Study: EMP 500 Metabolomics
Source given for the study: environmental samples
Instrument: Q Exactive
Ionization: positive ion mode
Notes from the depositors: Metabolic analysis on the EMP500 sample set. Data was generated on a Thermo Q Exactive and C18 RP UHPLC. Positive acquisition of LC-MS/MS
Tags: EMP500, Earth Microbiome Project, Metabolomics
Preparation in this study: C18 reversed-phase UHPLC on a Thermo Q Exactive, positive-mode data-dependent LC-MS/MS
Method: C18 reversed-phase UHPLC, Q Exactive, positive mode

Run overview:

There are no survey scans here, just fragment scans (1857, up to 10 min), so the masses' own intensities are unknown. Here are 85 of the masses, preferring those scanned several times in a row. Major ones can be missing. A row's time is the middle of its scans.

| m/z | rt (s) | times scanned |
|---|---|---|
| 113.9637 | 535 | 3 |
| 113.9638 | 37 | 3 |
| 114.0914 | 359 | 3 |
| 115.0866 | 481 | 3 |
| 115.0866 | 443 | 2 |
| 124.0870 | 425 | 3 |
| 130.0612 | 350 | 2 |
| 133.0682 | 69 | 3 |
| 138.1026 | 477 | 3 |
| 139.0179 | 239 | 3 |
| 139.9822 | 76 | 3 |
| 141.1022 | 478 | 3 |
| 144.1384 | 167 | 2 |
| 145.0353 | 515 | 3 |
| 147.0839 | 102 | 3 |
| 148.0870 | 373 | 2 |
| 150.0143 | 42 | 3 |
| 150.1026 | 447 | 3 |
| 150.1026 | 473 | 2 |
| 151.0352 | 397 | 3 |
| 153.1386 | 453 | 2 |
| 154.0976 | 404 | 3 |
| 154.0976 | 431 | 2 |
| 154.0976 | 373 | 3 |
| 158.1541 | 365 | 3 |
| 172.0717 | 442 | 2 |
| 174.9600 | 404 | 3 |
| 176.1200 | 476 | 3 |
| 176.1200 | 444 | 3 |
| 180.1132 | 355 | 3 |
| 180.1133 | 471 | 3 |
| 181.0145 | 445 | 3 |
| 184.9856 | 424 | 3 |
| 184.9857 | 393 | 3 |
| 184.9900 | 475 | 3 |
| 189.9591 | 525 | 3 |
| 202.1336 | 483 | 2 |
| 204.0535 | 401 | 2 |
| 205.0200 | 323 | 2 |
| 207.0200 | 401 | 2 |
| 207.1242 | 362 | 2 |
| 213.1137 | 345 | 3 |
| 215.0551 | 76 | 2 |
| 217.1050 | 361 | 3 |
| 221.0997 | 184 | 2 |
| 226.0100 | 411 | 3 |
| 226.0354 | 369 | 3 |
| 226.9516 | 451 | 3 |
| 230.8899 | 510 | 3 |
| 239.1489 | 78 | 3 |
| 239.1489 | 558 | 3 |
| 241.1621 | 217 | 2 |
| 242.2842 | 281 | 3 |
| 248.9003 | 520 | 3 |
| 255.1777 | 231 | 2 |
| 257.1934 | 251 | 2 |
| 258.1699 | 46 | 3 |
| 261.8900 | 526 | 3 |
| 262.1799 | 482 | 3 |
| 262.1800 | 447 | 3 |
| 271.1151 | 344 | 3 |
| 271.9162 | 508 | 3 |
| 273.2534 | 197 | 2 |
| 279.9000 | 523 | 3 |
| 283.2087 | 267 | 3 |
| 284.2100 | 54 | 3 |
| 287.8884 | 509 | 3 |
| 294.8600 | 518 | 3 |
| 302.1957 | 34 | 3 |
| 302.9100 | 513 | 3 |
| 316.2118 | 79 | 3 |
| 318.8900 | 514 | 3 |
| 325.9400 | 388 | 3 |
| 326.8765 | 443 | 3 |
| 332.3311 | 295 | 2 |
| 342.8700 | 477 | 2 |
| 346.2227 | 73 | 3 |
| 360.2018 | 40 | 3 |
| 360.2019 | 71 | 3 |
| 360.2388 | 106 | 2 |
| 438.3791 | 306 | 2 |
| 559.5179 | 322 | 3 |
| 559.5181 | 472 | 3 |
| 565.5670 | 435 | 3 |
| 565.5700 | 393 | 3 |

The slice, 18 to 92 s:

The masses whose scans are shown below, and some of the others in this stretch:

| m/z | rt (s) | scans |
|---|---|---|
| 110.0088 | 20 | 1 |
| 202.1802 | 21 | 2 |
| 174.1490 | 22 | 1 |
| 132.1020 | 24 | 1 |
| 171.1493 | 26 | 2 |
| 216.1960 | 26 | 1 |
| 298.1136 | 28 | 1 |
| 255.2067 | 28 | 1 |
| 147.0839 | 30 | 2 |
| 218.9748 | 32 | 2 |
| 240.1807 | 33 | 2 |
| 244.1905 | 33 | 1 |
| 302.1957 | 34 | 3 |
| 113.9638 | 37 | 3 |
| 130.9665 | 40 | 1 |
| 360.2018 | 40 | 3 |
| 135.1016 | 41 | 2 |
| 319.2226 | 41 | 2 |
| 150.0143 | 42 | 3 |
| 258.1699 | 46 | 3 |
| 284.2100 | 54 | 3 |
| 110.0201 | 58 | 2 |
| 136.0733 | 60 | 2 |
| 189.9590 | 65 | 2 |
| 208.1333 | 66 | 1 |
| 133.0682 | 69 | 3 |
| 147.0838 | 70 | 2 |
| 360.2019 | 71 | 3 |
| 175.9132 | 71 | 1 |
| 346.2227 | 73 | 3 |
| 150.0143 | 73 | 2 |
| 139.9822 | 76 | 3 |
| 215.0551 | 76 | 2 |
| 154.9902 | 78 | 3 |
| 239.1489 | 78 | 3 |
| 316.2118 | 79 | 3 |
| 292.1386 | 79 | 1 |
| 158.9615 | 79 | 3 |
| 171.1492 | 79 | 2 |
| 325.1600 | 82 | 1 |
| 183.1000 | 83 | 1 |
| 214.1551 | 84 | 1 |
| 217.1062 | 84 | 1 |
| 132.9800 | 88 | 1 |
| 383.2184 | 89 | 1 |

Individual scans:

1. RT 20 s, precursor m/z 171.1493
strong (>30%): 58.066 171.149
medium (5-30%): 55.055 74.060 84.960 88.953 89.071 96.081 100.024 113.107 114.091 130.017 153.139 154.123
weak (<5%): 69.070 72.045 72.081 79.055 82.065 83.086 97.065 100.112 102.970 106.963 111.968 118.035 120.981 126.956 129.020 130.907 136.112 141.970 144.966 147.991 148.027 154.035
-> Likely formula C9H18N2O ([M+H]+, ion C9H19N2O+).
Peak assignments:
55.055: C4H7+
58.066: C3H8N+
72.045: C3H6NO+
74.060: C3H8NO+
89.071: C3H9N2O+
96.081: C6H10N+
113.107: C6H13N2+
114.091: C6H12NO+
153.139: C9H17N2+
154.123: C9H16NO+
171.149: C9H19N2O+ (precursor)

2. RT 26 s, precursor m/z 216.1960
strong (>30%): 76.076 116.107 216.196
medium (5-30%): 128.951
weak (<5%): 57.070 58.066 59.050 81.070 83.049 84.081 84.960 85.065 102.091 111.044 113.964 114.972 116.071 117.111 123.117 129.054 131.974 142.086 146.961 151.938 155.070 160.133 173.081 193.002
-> Likely formula C12H25NO2 ([M+H]+, ion C12H26NO2+).
Peak assignments:
58.066: C3H8N+
76.076: C3H10NO+
85.065: C5H9O+
116.107: C6H14NO+
123.117: C9H15+
216.196: C12H26NO2+ (precursor)

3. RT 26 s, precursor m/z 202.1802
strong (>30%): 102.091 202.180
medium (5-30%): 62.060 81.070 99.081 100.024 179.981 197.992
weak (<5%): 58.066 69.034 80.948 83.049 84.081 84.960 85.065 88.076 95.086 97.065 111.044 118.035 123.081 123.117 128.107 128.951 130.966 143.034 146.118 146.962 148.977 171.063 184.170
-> [M+H]+ of C11H23NO2. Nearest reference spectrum 4-Hydroxy-1-(2-hydroxyethyl)-2,2,6,6-tetramethylpiperidine, CC1(C)CC(O)CC(C)(C)N1CCO; the fit is partial, so an isomer is as likely.
Peak assignments:
62.060: C2H8NO+
81.070: C6H9+
84.081: C5H10N+
85.065: C5H9O+
88.076: C4H10NO+
102.091: C5H12NO+
123.117: C9H15+
128.107: C7H14NO+
146.118: C7H16NO2+
202.180: C11H24NO2+ (precursor)

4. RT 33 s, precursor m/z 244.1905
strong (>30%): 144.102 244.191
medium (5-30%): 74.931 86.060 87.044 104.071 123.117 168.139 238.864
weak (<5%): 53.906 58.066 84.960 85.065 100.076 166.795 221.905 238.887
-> Likely formula C13H25NO3 ([M+H]+, ion C13H26NO3+).
Peak assignments:
58.066: C3H8N+
85.065: C5H9O+
86.060: C4H8NO+
87.044: C4H7O2+
100.076: C5H10NO+
104.071: C4H10NO2+
123.117: C9H15+
144.102: C7H14NO2+
168.139: C10H18NO+
244.191: C13H26NO3+ (precursor)
Structure candidates for C13H25NO3 [M+H]+, most likely first:
CC1(C)CC(O)CC(C)(C)N1CCCC(=O)O: 10%
other: 90%

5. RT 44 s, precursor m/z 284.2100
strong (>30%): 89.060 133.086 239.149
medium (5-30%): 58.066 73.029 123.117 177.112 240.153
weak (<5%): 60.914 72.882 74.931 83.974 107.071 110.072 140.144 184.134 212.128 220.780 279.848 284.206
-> Small ions: 123.117 C9H15+, 73.029 C3H5O2+, 58.066 C3H8N+. No confident formula. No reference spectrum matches.

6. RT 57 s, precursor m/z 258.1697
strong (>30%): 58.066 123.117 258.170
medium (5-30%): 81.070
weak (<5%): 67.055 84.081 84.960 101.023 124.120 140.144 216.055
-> Likely formula C13H23NO4 ([M+H]+, ion C13H24NO4+).
Peak assignments:
58.066: C3H8N+
81.070: C6H9+
84.081: C5H10N+
123.117: C9H15+
140.144: C9H18N+
258.170: C13H24NO4+ (precursor)
Structure candidates for C13H23NO4 [M+H]+, most likely first:
4-oxo-4-(2,2,6,6-tetramethylpiperidin-4-yl)oxybutanoic acid, CC1(C)CC(OC(=O)CCC(=O)O)CC(C)(C)N1: 39%
COC(=O)CC(=O)OC1CC(C)(C)NC(C)(C)C1: 7%
other: 54%

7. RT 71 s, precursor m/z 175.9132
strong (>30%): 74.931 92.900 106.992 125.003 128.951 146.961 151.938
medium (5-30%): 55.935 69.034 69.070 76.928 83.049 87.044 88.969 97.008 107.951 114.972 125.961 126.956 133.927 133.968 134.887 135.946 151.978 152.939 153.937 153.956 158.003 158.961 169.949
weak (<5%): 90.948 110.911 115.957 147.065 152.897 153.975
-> Reads as inorganic or metal-containing ion.

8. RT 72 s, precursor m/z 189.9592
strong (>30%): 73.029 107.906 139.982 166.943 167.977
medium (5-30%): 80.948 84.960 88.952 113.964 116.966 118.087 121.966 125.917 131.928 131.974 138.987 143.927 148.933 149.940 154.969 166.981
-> Reads as inorganic or metal-containing ion.

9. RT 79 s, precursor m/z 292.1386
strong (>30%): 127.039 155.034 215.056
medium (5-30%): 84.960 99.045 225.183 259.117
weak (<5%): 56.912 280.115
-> Likely formula C12H18O7 ([M+NH4]+, ion C12H22NO7+).
Peak assignments:
99.045: C5H7O2+
127.039: C6H7O3+
155.034: C7H7O4+
215.056: C9H11O6+

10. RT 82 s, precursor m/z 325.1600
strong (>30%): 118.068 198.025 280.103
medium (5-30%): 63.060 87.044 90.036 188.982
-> Precursor loses C2H7N to 280.103. Small ions: 87.044 C4H7O2+. No confident formula. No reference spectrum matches.

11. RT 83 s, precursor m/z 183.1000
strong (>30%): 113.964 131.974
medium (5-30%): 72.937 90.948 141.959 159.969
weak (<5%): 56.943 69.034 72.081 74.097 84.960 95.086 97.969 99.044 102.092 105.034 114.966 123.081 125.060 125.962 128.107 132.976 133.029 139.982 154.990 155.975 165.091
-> Reads as inorganic or metal-containing ion.

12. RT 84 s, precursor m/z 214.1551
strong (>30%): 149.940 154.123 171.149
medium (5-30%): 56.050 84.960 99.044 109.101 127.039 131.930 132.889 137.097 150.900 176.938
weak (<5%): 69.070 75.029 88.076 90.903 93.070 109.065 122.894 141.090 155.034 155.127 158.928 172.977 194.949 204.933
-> Tentative composition C10H20N3O2+.
Peak assignments:
56.050: C3H6N+
99.044: C5H7O2+
109.101: C8H13+
137.097: C9H13O+
154.123: C9H16NO+
171.149: C9H19N2O+
Structure candidates for C10H19N3O2 [M+H]+, most likely first:
2-[1-(aminomethyl)cyclohexyl]-N-carbamoylacetamide, NCC1(CC(=O)NC(N)=O)CCCCC1: 11%
6-[(4S,5R)-5-methyl-2-oxoimidazolidin-4-yl]hexanamide, CC1NC(=O)NC1CCCCCC(N)=O: 7%
other: 82%

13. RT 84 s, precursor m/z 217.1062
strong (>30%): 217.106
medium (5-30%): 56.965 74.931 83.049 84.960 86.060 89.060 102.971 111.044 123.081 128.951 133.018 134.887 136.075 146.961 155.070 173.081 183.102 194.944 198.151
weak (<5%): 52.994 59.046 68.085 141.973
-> Tentative composition C9H14N4NaO+. This scan alone may not settle the call.

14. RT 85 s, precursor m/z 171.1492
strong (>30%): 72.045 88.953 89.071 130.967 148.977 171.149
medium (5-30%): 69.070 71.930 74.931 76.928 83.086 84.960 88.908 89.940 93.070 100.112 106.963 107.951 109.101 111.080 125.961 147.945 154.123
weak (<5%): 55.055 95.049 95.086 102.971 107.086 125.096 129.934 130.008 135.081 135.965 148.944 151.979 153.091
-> Tentative composition C9H19N2O+. Some main peaks are unassigned, so the spectrum may be mixed.

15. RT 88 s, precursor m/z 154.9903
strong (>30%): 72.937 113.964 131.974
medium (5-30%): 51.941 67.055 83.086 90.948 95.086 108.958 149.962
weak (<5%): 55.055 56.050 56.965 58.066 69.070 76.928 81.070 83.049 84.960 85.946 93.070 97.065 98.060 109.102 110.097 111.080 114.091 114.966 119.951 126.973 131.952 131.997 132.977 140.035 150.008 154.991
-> Reads as inorganic or metal-containing ion.

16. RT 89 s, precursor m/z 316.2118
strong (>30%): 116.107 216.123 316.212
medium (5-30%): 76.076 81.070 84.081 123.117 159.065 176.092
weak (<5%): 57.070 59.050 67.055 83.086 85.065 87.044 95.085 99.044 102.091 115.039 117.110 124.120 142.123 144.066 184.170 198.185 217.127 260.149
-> [M+H]+ of C16H29NO5; best candidate, uncertain: COC(=O)CCC(=O)OCCN1C(C)(C)CC(O)CC1(C)C.
Peak assignments:
76.076: C3H10NO+
81.070: C6H9+
84.081: C5H10N+
85.065: C5H9O+
102.091: C5H12NO+
115.039: C5H7O3+
116.107: C6H14NO+
123.117: C9H15+
159.065: C7H11O4+
176.092: C7H14NO4+
216.123: C10H18NO4+
316.212: C16H30NO5+ (precursor)
Structure candidates for C16H29NO5 [M+H]+, most likely first:
COC(=O)CCC(=O)OCCN1C(C)(C)CC(O)CC1(C)C: 66%
C=C(CC(=O)OC)OOCCN1C(C)(C)CC(O)CC1(C)C: 7%
COC(=O)CCC(=O)OCCN1C(C)(C)CCC(O)C1(C)C: 3%
other: 24%

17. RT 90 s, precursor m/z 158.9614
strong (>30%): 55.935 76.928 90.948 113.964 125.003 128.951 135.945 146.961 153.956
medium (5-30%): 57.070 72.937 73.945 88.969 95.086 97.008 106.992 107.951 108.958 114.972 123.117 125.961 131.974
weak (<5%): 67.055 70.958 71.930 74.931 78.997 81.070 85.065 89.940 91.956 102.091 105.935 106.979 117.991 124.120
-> Reads as salt cluster ion.

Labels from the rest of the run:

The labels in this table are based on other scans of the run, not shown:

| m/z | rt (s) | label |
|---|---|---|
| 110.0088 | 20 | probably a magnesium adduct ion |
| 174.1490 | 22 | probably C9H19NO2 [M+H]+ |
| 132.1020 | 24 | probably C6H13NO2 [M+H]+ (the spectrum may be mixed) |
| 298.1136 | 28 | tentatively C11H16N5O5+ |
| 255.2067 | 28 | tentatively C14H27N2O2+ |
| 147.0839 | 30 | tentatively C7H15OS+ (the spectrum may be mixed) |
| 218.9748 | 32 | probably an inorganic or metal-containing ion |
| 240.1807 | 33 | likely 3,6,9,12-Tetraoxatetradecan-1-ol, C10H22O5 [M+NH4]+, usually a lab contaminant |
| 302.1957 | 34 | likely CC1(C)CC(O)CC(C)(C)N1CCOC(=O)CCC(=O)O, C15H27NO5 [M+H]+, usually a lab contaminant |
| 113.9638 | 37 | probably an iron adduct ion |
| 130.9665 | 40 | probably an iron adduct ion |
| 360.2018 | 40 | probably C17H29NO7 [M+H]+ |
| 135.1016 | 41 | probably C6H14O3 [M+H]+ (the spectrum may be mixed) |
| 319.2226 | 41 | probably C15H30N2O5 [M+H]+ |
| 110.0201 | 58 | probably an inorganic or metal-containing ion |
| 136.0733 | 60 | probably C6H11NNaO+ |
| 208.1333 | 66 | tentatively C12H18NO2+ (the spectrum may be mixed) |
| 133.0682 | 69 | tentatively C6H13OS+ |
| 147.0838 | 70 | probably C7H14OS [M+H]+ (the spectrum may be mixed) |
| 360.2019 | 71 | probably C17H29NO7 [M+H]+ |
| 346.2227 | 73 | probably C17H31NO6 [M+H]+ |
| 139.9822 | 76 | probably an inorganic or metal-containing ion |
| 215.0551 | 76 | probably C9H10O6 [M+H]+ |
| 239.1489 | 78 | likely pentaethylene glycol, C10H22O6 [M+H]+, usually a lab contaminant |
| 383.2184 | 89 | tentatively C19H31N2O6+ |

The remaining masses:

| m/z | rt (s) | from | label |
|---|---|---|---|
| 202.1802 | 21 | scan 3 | tentatively 4-Hydroxy-1-(2-hydroxyethyl)-2,2,6,6-tetramethylpiperidine or an isomer, C11H23NO2 [M+H]+, usually a lab contaminant |
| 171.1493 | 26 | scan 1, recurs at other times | probably C9H18N2O [M+H]+ (perhaps background, or a peak's tail) |
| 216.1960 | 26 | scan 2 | probably C12H25NO2 [M+H]+ |
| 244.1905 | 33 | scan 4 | probably C13H25NO3 [M+H]+ |
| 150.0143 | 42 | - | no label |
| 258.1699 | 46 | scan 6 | probably C13H23NO4 [M+H]+ |
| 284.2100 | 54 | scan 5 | no label |
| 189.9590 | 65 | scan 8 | probably an inorganic or metal-containing ion |
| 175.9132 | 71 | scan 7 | probably an inorganic or metal-containing ion |
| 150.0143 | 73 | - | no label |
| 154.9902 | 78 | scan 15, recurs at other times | probably an inorganic or metal-containing ion (perhaps background, or a peak's tail) |
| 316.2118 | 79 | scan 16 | tentatively COC(=O)CCC(=O)OCCN1C(C)(C)CC(O)CC1(C)C, C16H29NO5 [M+H]+, usually a lab contaminant |
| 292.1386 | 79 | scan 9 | probably C12H18O7 [M+NH4]+ |
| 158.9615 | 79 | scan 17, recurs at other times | probably a salt cluster ion (perhaps background, or a peak's tail) |
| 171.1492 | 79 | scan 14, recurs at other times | tentatively C9H19N2O+ (the spectrum may be mixed) (perhaps background, or a peak's tail) |
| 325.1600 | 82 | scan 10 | no label |
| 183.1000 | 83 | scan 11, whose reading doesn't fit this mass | no label |
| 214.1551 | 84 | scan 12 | tentatively C10H20N3O2+ |
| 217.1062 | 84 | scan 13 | tentatively C9H14N4NaO+ |
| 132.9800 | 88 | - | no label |